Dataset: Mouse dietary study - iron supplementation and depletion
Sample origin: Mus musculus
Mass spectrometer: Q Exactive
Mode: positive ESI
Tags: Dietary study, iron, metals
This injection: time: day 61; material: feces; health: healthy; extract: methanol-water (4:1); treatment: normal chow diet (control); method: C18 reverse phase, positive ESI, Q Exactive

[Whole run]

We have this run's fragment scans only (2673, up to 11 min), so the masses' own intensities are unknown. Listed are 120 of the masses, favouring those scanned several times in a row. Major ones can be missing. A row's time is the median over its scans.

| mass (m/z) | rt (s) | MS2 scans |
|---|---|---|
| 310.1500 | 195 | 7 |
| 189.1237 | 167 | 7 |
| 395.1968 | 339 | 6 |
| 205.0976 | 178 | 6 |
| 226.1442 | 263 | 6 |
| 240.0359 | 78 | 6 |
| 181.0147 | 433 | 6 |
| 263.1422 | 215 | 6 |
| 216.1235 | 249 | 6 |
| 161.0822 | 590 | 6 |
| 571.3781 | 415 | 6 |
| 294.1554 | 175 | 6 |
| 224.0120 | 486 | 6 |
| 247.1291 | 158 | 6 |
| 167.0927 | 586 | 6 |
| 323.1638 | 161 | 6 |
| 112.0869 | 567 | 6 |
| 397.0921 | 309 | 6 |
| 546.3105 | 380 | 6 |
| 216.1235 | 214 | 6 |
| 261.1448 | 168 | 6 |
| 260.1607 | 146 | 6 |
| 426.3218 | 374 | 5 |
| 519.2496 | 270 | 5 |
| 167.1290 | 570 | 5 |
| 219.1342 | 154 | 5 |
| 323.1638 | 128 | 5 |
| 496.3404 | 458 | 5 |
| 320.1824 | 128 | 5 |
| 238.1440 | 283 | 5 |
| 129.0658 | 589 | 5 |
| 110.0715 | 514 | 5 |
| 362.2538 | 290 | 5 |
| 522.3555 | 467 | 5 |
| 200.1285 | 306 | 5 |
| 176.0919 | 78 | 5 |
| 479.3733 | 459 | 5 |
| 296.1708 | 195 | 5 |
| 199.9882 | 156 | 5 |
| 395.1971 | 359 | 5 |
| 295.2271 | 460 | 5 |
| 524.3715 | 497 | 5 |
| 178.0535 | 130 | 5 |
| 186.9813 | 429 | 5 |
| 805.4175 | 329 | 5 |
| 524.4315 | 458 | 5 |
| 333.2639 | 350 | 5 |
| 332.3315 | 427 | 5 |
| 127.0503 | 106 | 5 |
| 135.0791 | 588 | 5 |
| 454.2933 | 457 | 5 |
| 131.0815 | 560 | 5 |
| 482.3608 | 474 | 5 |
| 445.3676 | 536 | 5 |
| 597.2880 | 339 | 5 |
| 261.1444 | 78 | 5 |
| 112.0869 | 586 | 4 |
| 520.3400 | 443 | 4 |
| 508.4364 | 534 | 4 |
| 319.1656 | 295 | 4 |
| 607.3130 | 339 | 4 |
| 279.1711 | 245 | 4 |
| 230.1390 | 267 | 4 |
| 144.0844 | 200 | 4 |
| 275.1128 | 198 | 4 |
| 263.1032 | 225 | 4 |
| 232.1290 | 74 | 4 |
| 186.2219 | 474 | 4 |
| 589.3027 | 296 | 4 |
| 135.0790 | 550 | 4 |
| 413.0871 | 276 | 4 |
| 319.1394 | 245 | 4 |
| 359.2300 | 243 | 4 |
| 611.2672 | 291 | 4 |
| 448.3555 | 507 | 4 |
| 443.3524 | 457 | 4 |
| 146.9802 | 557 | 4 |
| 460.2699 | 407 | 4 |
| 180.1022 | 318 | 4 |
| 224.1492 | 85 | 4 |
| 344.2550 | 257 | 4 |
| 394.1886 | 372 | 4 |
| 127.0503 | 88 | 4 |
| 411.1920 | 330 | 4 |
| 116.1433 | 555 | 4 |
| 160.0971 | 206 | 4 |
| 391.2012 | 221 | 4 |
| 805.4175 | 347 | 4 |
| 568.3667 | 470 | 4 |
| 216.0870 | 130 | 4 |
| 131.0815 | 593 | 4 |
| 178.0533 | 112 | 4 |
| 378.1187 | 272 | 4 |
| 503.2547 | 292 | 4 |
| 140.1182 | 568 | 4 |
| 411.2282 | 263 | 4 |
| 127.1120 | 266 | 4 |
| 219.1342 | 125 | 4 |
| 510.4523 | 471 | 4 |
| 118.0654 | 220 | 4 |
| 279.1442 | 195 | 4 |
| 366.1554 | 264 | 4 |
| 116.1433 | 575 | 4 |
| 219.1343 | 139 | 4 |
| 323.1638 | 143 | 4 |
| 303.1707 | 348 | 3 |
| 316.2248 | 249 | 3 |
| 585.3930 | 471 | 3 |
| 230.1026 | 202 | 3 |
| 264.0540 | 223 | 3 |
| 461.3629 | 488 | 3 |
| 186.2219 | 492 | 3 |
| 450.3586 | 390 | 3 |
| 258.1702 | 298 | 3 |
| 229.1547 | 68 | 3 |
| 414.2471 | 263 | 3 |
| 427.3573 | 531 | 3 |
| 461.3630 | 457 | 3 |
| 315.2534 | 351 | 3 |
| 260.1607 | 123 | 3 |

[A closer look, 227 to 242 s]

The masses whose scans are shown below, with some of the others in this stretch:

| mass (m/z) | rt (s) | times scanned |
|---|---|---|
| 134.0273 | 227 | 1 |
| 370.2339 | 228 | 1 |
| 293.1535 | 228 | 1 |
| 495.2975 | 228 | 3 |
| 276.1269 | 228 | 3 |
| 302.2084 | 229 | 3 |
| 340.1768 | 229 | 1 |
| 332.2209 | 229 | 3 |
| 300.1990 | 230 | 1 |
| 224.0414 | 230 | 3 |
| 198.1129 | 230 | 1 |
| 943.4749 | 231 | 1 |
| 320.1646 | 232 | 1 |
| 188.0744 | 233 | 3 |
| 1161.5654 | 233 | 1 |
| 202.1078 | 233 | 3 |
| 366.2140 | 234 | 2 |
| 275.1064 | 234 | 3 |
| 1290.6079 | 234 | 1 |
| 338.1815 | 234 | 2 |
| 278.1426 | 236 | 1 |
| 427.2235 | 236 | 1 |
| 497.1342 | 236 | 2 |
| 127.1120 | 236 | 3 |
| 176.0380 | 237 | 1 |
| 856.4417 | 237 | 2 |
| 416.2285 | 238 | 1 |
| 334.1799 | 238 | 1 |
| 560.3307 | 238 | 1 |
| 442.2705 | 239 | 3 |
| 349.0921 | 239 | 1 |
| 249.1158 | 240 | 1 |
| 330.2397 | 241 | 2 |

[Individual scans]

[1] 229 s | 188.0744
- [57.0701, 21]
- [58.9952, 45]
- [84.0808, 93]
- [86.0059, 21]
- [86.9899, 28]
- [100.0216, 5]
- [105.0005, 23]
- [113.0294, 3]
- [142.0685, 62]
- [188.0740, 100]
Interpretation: Ion C8H14NO2S+, likely [M+H]+ of C8H13NO2S; structure open. Confidence 0.91. Likely class: Carboxylic acids and derivatives.
Ranked candidates for C8H13NO2S [M+H]+: 2-butan-2-yl-4,5-dihydro-1,3-thiazole-4-carboxylic acid, CCC(C)C1=NC(C(=O)O)CS1, p=0.34; CCCCC1=NC(C(=O)O)CS1 (in silico), p=0.11; not listed, p=0.55
Assigned peaks: 57.0701 = C4H9+ loss of C4H5NO2S; 58.9952 = C2H3S+ loss of C6H11NO2; 84.0808 = C5H10N+ loss of C3H4O2S; 86.0059 = C3H4NS+ loss of C5H10O2; 86.9899 = C3H3OS+ loss of C5H11NO; 100.0216 = C4H6NS+ loss of C4H8O2; 105.0005 = C3H5O2S+ loss of C5H9N; 142.0685 = C7H12NS+ loss of CH2O2; 188.0740 = C8H14NO2S+ precursor

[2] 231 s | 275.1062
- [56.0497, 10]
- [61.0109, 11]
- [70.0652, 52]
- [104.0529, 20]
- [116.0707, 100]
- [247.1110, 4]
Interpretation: Ion C11H19N2O4S+, likely [M+H]+ of C11H18N2O4S; structure open. Confidence 1.00. Likely class: Carboxylic acids and derivatives.
Ranked candidates for C11H18N2O4S [M+H]+: CSCCC(NC=O)C(=O)N1CCCC1C(=O)O (in silico), p=0.23; not listed, p=0.77
Assigned peaks: 56.0497 = C3H6N+; 61.0109 = C2H5S+; 70.0652 = C4H8N+; 104.0529 = C4H10NS+ loss of C7H9NO4; 116.0707 = C5H10NO2+ loss of C6H9NO2S; 247.1110 = C10H19N2O3S+ loss of CO

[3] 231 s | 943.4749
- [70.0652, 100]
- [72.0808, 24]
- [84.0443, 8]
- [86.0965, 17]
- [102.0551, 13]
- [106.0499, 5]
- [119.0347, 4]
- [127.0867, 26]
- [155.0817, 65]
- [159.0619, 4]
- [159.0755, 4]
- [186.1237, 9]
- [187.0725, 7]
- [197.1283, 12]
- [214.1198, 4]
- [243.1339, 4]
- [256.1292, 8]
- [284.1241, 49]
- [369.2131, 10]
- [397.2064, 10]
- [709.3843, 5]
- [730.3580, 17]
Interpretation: Ion C40H67N10O16+, likely [M+H]+ of C40H66N10O16; structure open. Confidence 0.71.
Assigned peaks: 70.0652 = C4H8N+; 72.0808 = C4H10N+; 84.0443 = C4H6NO+; 86.0965 = C5H12N+; 102.0551 = C4H8NO2+; 106.0499 = C3H8NO3+; 127.0867 = C6H11N2O+; 155.0817 = C7H11N2O2+; 186.1237 = C8H16N3O2+; 187.0725 = C8H7N6+; 197.1283 = C10H17N2O2+; 243.1339 = C11H19N2O4+; 256.1292 = C11H18N3O4+; 284.1241 = C12H18N3O5+; 730.3580 = C26H52N9O15+

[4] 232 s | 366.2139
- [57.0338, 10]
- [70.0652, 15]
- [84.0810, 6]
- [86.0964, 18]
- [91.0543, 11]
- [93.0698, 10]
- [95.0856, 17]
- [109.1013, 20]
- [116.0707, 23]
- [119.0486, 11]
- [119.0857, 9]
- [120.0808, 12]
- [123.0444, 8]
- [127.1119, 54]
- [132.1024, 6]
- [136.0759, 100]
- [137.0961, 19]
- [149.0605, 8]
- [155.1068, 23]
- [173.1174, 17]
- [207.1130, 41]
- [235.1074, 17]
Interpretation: Tentative composition C17H28N5O4+. Confidence 0.55.
Ranked candidates for C17H24N4O4 [M+NH4]+: CC(NC(=O)C1CCCN1C(=O)C(N)Cc1ccc(O)cc1)C(N)=O, p=0.14; not listed, p=0.86
Assigned peaks: 57.0338 = C3H5O+; 70.0652 = C4H8N+; 84.0810 = C5H10N+; 86.0964 = C5H12N+; 91.0543 = C7H7+; 93.0698 = C7H9+; 95.0856 = C7H11+; 109.1013 = C8H13+; 116.0707 = C5H10NO2+; 119.0486 = C8H7O+; 119.0857 = C9H11+; 120.0808 = C8H10N+; 123.0444 = C7H7O2+; 127.1119 = C8H15O+; 132.1024 = C6H14NO2+; 136.0759 = C8H10NO+; 137.0961 = C9H13O+; 149.0605 = C9H9O2+; 155.1068 = C9H15O2+; 173.1174 = C9H17O3+ loss of C8H11N5O; 207.1130 = C11H15N2O2+ loss of C6H13N3O2; 235.1074 = C12H15N2O3+ loss of C5H13N3O

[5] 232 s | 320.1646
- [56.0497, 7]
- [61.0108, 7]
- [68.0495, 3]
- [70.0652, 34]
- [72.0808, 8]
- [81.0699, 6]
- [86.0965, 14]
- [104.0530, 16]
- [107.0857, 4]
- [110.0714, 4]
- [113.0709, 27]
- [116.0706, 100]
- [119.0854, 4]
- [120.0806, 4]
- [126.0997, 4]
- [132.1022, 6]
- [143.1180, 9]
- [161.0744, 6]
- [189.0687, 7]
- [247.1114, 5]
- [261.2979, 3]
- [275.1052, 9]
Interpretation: Tentative composition C13H26N3O4S+. This spectrum alone may not be enough to confirm it. Confidence 0.63.
Assigned peaks: 56.0497 = C3H6N+; 61.0108 = C2H5S+; 70.0652 = C4H8N+; 72.0808 = C4H10N+; 81.0699 = C6H9+; 86.0965 = C5H12N+; 104.0530 = C4H10NS+; 107.0857 = C8H11+; 113.0709 = C5H9N2O+; 116.0706 = C5H10NO2+; 132.1022 = C6H14NO2+ loss of C7H12N2O2S; 143.1180 = C7H15N2O+ loss of C6H11NO3S; 161.0744 = C6H13N2OS+ loss of C7H13NO3; 189.0687 = C7H13N2O2S+ loss of C6H13NO2; 247.1114 = C10H19N2O3S+ loss of C3H7NO; 275.1052 = C11H19N2O4S+ loss of C2H7N

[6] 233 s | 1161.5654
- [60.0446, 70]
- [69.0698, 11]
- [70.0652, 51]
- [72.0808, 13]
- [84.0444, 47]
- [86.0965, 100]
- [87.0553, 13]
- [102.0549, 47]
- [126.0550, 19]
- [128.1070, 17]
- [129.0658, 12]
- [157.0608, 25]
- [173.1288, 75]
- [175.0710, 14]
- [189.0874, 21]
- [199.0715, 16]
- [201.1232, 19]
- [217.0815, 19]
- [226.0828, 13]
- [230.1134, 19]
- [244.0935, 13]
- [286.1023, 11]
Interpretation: Small ions: 173.1288 C8H17N2O2+, 157.0608 C6H9N2O3+, 129.0658 C5H9N2O2+, 128.1070 C7H14NO+, 126.0550 C6H8NO2+, 102.0549 C4H8NO2+, 87.0553 C3H7N2O+, 86.0965 C5H12N+, 84.0444 C4H6NO+, 72.0808 C4H10N+, 70.0652 C4H8N+, 69.0698 C5H9+, 60.0446 C2H6NO+. Formula: undetermined. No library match.

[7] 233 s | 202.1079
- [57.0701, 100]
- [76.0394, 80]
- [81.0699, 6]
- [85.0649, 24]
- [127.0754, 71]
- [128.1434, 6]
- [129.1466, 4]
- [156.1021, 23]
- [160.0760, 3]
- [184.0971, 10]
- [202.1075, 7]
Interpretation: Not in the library, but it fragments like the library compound (CCCCC(=O)CC(=O)NC1CCOC1=O) offset by -26.0157 = -C2H2. So [M+H]+ of C9H15NO4. The formula is firmer than the structure.
Assigned peaks: 57.0701 = C4H9+ loss of C5H7NO4; 76.0394 = C2H6NO2+ loss of C7H10O2; 81.0699 = C6H9+ loss of C3H7NO4; 85.0649 = C5H9O+ loss of C4H7NO3; 127.0754 = C7H11O2+ loss of C2H5NO2; 156.1021 = C8H14NO2+ loss of CH2O2; 184.0971 = C9H14NO3+ loss of H2O; 202.1075 = C9H16NO4+ precursor

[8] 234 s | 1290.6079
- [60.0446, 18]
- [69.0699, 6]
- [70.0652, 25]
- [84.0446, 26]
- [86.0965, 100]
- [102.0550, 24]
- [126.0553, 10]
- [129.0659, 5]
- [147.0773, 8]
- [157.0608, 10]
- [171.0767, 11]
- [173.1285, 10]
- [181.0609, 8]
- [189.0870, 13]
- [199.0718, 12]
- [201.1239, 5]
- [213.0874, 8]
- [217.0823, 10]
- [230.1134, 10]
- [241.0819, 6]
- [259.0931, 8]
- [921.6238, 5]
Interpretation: Small ions: 173.1285 C8H17N2O2+, 171.0767 C7H11N2O3+, 157.0608 C6H9N2O3+, 126.0553 C6H8NO2+, 102.0550 C4H8NO2+, 86.0965 C5H12N+, 84.0446 C4H6NO+, 70.0652 C4H8N+, 69.0699 C5H9+, 60.0446 C2H6NO+. Formula: undetermined. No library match.

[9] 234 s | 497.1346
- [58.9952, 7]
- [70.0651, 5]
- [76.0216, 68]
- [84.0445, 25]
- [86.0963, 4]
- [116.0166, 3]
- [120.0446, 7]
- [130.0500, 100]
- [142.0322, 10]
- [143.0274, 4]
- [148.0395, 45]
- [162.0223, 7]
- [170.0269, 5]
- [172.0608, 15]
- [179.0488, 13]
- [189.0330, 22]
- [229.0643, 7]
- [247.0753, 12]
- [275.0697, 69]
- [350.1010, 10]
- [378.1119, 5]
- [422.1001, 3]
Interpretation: Ion C20H25N4O9S+, likely [M+H]+ of C20H24N4O9S; structure open. Confidence 0.80. Likely class: Carboxylic acids and derivatives.
Assigned peaks: 58.9952 = C2H3S+; 70.0651 = C4H8N+; 76.0216 = C2H6NS+; 84.0445 = C4H6NO+; 86.0963 = C5H12N+; 120.0446 = C7H6NO+; 130.0500 = C5H8NO3+; 142.0322 = C6H8NOS+; 143.0274 = C5H7N2OS+; 148.0395 = C8H6NO2+; 162.0223 = C5H8NO3S+; 170.0269 = C7H8NO2S+; 172.0608 = C7H10NO4+; 350.1010 = C12H20N3O7S+ loss of C8H5NO2; 378.1119 = C17H20N3O5S+ loss of C3H5NO4

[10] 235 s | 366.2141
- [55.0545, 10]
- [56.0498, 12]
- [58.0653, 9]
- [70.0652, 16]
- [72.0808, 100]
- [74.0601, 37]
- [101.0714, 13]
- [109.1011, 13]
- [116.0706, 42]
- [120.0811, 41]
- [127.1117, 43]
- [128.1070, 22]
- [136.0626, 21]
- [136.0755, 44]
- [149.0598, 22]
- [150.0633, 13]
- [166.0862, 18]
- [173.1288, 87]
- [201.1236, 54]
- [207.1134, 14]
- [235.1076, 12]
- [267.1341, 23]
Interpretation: Candidate ion formulas, none certain: C17H28N5O4+ 0.53. If right, neutral C17H27N5O4, [M+H]+. Assuming C17H28N5O4+: peaks explained: 267.1341 C13H19N2O4+, 235.1076 C12H15N2O3+, 207.1134 C11H15N2O2+, 201.1236 C9H17N2O3+, 173.1288 C8H17N2O2+, 166.0862 C9H12NO2+, 149.0598 C9H9O2+, 136.0755 C8H10NO+, 136.0626 C5H6N5+, 128.1070 C7H14NO+, 127.1117 C8H15O+, 120.0811 C8H10N+, 116.0706 C5H10NO2+, 109.1011 C8H13+, 101.0714 C4H9N2O+, 74.0601 C3H8NO+, 72.0808 C4H10N+, 70.0652 C4H8N+, 58.0653 C3H8N+, 56.0498 C3H6N+, 55.0545 C4H7+. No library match.

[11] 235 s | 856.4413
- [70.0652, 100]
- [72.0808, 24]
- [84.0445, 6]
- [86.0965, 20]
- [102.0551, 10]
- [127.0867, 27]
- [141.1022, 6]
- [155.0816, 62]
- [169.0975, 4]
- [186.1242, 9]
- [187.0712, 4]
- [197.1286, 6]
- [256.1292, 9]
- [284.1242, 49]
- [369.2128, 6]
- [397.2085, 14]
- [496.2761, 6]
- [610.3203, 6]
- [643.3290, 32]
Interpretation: Ion C37H62N9O14+, likely [M+H]+ of C37H61N9O14; structure open. Confidence 0.96. Likely class: Carboxylic acids and derivatives.
Assigned peaks: 70.0652 = C4H8N+; 72.0808 = C4H10N+; 84.0445 = C4H6NO+; 86.0965 = C5H12N+; 102.0551 = C4H8NO2+; 127.0867 = C6H11N2O+; 141.1022 = C7H13N2O+; 155.0816 = C7H11N2O2+; 169.0975 = C8H13N2O2+; 186.1242 = C8H16N3O2+; 197.1286 = C10H17N2O2+; 256.1292 = C11H18N3O4+; 284.1242 = C12H18N3O5+; 643.3290 = C28H47N6O11+

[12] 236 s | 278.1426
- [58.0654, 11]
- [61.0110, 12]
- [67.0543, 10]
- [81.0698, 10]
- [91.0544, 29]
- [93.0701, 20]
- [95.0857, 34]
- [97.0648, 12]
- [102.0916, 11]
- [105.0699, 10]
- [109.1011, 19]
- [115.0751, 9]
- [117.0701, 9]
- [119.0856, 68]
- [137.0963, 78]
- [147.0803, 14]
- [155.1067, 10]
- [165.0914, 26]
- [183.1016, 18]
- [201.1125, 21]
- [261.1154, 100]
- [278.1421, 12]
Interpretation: The ion is C12H24NO4S+. Confidence 0.99.
Assigned peaks: 61.0110 = C2H5S+; 67.0543 = C5H7+; 81.0698 = C6H9+ loss of C6H15NO4S; 91.0544 = C7H7+; 93.0701 = C7H9+; 95.0857 = C7H11+ loss of C5H13NO4S; 97.0648 = C6H9O+ loss of C6H15NO3S; 105.0699 = C8H9+; 109.1011 = C8H13+ loss of C4H11NO4S; 115.0751 = C6H11O2+ loss of C6H13NO2S; 117.0701 = C9H9+; 119.0856 = C9H11+; 137.0963 = C9H13O+; 147.0803 = C10H11O+; 155.1067 = C9H15O2+ loss of C3H9NO2S; 165.0914 = C10H13O2+; 183.1016 = C10H15O3+; 201.1125 = C10H17O4+ loss of C2H7NS; 261.1154 = C12H21O4S+ loss of NH3; 278.1421 = C12H24NO4S+ precursor

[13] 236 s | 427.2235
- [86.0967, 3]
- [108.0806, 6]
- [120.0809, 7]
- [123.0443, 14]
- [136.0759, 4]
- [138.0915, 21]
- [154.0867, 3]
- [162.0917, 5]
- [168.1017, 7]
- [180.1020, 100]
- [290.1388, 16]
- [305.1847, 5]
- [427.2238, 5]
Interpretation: The ion is C24H31N2O5+. Confidence 0.92.
Assigned peaks: 108.0806 = C7H10N+; 120.0809 = C8H10N+; 123.0443 = C7H7O2+; 138.0915 = C8H12NO+; 162.0917 = C10H12NO+; 168.1017 = C9H14NO2+; 180.1020 = C10H14NO2+; 290.1388 = C16H20NO4+ loss of C8H11NO; 427.2238 = C24H31N2O5+ precursor

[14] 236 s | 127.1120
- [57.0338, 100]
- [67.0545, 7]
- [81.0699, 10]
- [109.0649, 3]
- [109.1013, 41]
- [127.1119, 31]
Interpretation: The ion is C8H15O+. Confidence 1.00. Likely class: Organooxygen compounds.
Assigned peaks: 57.0338 = C3H5O+ loss of C5H10; 67.0545 = C5H7+ loss of C3H8O; 81.0699 = C6H9+ loss of C2H6O; 109.1013 = C8H13+ loss of H2O; 127.1119 = C8H15O+ precursor

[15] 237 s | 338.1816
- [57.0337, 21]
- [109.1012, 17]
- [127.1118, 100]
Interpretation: Ion C14H28NO8+, likely [M+NH4]+ of C14H24O8; structure open. Confidence 0.88.
Assigned peaks: 57.0337 = C3H5O+; 109.1012 = C8H13+; 127.1118 = C8H15O+

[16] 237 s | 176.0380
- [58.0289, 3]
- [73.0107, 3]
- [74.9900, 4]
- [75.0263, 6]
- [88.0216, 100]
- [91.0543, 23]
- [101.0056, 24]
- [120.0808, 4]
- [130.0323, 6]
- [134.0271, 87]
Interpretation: The ion is C6H10NO3S+. Confidence 0.94.
Assigned peaks: 74.9900 = C2H3OS+ loss of C4H7NO2; 75.0263 = C3H7S+ loss of C3H3NO3; 88.0216 = C3H6NS+ loss of C3H4O3; 101.0056 = C4H5OS+ loss of C2H5NO2; 130.0323 = C5H8NOS+ loss of CH2O2; 134.0271 = C4H8NO2S+ loss of C2H2O

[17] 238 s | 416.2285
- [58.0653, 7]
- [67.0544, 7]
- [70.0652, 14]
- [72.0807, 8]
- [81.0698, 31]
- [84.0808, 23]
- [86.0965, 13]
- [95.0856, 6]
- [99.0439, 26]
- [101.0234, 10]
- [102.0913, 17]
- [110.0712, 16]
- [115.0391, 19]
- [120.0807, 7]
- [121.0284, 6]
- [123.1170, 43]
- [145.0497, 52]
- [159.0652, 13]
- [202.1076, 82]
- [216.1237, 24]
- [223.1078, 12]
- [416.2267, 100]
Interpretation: Ion C20H34NO8+, likely [M+H]+ of C20H33NO8; structure open. Confidence 0.79.
Ranked candidates for C20H33NO8 [M+H]+: COC(=O)CCC(=O)OC1CC(C)(C)N(CCOC(=O)CCC(=O)O)C(C)(C)C1 (in silico), p=0.18; not listed, p=0.82
Assigned peaks: 58.0653 = C3H8N+; 67.0544 = C5H7+; 70.0652 = C4H8N+; 72.0807 = C4H10N+; 81.0698 = C6H9+; 84.0808 = C5H10N+; 86.0965 = C5H12N+; 95.0856 = C7H11+; 99.0439 = C5H7O2+; 101.0234 = C4H5O3+; 102.0913 = C5H12NO+; 115.0391 = C5H7O3+; 120.0807 = C8H10N+; 121.0284 = C7H5O2+; 123.1170 = C9H15+; 145.0497 = C6H9O4+; 159.0652 = C7H11O4+; 202.1076 = C9H16NO4+; 216.1237 = C10H18NO4+; 416.2267 = C20H34NO8+ precursor

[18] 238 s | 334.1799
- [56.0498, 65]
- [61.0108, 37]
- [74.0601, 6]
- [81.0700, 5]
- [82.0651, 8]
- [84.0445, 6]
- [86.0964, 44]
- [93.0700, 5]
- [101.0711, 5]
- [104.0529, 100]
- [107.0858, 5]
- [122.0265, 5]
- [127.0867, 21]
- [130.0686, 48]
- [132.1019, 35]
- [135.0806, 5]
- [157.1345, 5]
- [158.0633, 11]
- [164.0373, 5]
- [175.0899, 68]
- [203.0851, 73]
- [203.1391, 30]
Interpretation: Ion C14H28N3O4S+, likely [M+H]+ of C14H27N3O4S; structure open. Confidence 0.99. Likely class: Carboxylic acids and derivatives.
Ranked candidates for C14H27N3O4S [M+H]+: Met-Ala-Leu, CSCCC(N)C(=O)NC(C)C(=O)NC(CC(C)C)C(=O)O, p=0.20; Met-Ala-Ile, CCC(C)C(NC(=O)C(C)NC(=O)C(N)CCSC)C(=O)O, p=0.03; not listed, p=0.77
Assigned peaks: 56.0498 = C3H6N+; 61.0108 = C2H5S+; 74.0601 = C3H8NO+; 81.0700 = C6H9+; 82.0651 = C5H8N+; 84.0445 = C4H6NO+; 86.0964 = C5H12N+; 93.0700 = C7H9+; 101.0711 = C4H9N2O+; 104.0529 = C4H10NS+; 107.0858 = C8H11+; 122.0265 = C3H8NO2S+; 127.0867 = C6H11N2O+; 130.0686 = C6H12NS+; 132.1019 = C6H14NO2+; 135.0806 = C9H11O+; 157.1345 = C8H17N2O+ loss of C6H11NO3S; 158.0633 = C7H12NOS+ loss of C7H16N2O3; 164.0373 = C5H10NO3S+ loss of C9H18N2O; 175.0899 = C7H15N2OS+ loss of C7H13NO3; 203.0851 = C8H15N2O2S+ loss of C6H13NO2; 203.1391 = C9H19N2O3+ loss of C5H9NOS

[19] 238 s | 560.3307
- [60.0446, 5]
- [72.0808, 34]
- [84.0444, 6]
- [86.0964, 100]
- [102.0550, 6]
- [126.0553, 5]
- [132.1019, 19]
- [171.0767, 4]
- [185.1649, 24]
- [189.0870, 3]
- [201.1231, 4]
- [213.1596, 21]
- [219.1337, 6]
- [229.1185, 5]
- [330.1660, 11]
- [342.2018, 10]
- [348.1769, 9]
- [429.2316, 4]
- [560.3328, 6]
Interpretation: Ion C25H46N5O9+, likely [M+H]+ of C25H45N5O9; structure open. Confidence 0.92. Likely class: Carboxylic acids and derivatives.
Assigned peaks: 60.0446 = C2H6NO+; 72.0808 = C4H10N+; 84.0444 = C4H6NO+; 86.0964 = C5H12N+; 102.0550 = C4H8NO2+; 126.0553 = C6H8NO2+; 132.1019 = C6H14NO2+; 185.1649 = C10H21N2O+; 213.1596 = C11H21N2O2+; 219.1337 = C9H19N2O4+; 229.1185 = C10H17N2O4+; 330.1660 = C14H24N3O6+; 342.2018 = C16H28N3O5+; 348.1769 = C14H26N3O7+; 560.3328 = C25H46N5O9+ precursor

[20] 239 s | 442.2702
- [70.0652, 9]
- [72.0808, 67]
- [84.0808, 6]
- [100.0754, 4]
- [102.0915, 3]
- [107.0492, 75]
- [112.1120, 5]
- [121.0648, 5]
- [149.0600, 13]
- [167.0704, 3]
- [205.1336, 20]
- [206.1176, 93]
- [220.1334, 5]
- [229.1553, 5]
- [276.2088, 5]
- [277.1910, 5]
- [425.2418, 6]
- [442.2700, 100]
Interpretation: Ion C25H36N3O4+, likely [M+H]+ of C25H35N3O4; structure open. Confidence 0.98. Likely class: Phenols.
Ranked candidates for C25H35N3O4 [M+H]+: NCCCCN(CCCNC(=O)CCc1ccc(O)cc1)C(=O)CCc1ccc(O)cc1 (in silico), p=0.17; O=C(CCc1ccc(O)cc1)NCCCCNCCCNC(=O)CCc1ccc(O)cc1 (in silico), p=0.03; not listed, p=0.80
Assigned peaks: 70.0652 = C4H8N+; 72.0808 = C4H10N+; 84.0808 = C5H10N+; 107.0492 = C7H7O+; 112.1120 = C7H14N+; 121.0648 = C8H9O+; 149.0600 = C9H9O2+; 205.1336 = C12H17N2O+; 206.1176 = C12H16NO2+; 220.1334 = C13H18NO2+; 229.1553 = C11H21N2O3+; 277.1910 = C16H25N2O2+ loss of C9H11NO2; 425.2418 = C25H33N2O4+ loss of NH3; 442.2700 = C25H36N3O4+ precursor

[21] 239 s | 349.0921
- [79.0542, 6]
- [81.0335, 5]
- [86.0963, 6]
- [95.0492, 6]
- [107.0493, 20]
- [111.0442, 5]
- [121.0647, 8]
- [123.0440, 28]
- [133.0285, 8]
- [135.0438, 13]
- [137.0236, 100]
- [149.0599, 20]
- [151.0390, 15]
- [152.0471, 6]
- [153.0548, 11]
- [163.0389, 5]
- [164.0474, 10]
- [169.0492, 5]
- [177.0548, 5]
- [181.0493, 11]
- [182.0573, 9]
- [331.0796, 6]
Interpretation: Ion C17H17O8+, likely [M+H]+ of C17H16O8; structure open. Confidence 0.95.
Ranked candidates for C17H16O8 [M+H]+: COc1cc(C(=O)O)ccc1OC(CO)C(=O)c1ccc(O)c(O)c1 (in silico), p=0.10; crassifogenin C, O=C(c1ccc(O)c(O)c1)C(O)CC1(c2ccc(O)c(O)c2)OC1O, p=0.05; not listed, p=0.85
Assigned peaks: 79.0542 = C6H7+; 81.0335 = C5H5O+; 95.0492 = C6H7O+; 107.0493 = C7H7O+; 111.0442 = C6H7O2+; 121.0647 = C8H9O+; 123.0440 = C7H7O2+; 133.0285 = C8H5O2+; 135.0438 = C8H7O2+; 137.0236 = C7H5O3+; 149.0599 = C9H9O2+; 151.0390 = C8H7O3+ loss of C9H10O5; 153.0548 = C8H9O3+ loss of C9H8O5; 163.0389 = C9H7O3+ loss of C8H10O5; 169.0492 = C8H9O4+ loss of C9H8O4; 177.0548 = C10H9O3+ loss of C7H8O5; 181.0493 = C9H9O4+ loss of C8H8O4

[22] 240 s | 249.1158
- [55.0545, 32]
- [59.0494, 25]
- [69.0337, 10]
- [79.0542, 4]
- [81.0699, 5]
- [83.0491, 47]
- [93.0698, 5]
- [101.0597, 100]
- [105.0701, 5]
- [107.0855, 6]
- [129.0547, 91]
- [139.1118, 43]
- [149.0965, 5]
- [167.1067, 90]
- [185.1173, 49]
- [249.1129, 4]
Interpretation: C11H21O4S+ fits the precursor's mass; [M+H]+ of C11H20O4S. Structure not assigned.
Assigned peaks: 55.0545 = C4H7+ loss of C7H14O4S; 59.0494 = C3H7O+ loss of C8H14O3S; 69.0337 = C4H5O+ loss of C7H16O3S; 81.0699 = C6H9+ loss of C5H12O4S; 83.0491 = C5H7O+ loss of C6H14O3S; 93.0698 = C7H9+; 101.0597 = C5H9O2+ loss of C6H12O2S; 105.0701 = C8H9+; 107.0855 = C8H11+; 129.0547 = C6H9O3+ loss of C5H12OS; 139.1118 = C9H15O+ loss of C2H6O3S; 149.0965 = C10H13O+; 167.1067 = C10H15O2+; 185.1173 = C10H17O3+ loss of CH4OS; 249.1129 = C11H21O4S+ precursor

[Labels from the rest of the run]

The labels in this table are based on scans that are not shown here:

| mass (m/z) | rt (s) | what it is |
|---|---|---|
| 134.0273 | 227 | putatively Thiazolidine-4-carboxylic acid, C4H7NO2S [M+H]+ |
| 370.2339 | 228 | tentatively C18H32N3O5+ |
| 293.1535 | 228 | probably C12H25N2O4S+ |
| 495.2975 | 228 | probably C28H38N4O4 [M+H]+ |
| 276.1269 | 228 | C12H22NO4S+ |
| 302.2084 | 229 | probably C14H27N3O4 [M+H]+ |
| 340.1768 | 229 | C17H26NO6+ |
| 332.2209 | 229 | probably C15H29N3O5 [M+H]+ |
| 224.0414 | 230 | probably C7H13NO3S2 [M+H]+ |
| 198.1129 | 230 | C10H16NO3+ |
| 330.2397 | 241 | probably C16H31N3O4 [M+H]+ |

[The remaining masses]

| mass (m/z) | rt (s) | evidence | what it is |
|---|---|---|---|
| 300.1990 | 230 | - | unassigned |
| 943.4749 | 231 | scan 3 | probably C40H66N10O16 [M+H]+ |
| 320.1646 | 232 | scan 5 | tentatively C13H26N3O4S+ |
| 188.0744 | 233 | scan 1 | probably C8H13NO2S [M+H]+ |
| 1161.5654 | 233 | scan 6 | unassigned |
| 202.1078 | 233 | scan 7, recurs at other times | probably C9H15NO4 [M+H]+ (perhaps background, or a peak's tail) |
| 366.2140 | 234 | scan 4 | tentatively C17H28N5O4+ |
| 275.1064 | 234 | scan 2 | probably C11H18N2O4S [M+H]+ |
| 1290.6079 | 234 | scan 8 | unassigned |
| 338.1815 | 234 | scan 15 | probably C14H24O8 [M+NH4]+ |
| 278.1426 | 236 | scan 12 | C12H24NO4S+ |
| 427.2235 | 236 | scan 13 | C24H31N2O5+ |
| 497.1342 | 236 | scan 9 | probably C20H24N4O9S [M+H]+ |
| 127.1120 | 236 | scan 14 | C8H15O+ |
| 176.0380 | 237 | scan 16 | C6H10NO3S+ |
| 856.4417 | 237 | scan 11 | probably C37H61N9O14 [M+H]+ |
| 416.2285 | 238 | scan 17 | probably C20H33NO8 [M+H]+ |
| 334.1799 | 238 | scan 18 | probably C14H27N3O4S [M+H]+ |
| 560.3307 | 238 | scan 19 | probably C25H45N5O9 [M+H]+ |
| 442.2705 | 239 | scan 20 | probably C25H35N3O4 [M+H]+ |
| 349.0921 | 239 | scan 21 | probably C17H16O8 [M+H]+ |
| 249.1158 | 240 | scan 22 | probably C11H20O4S [M+H]+ |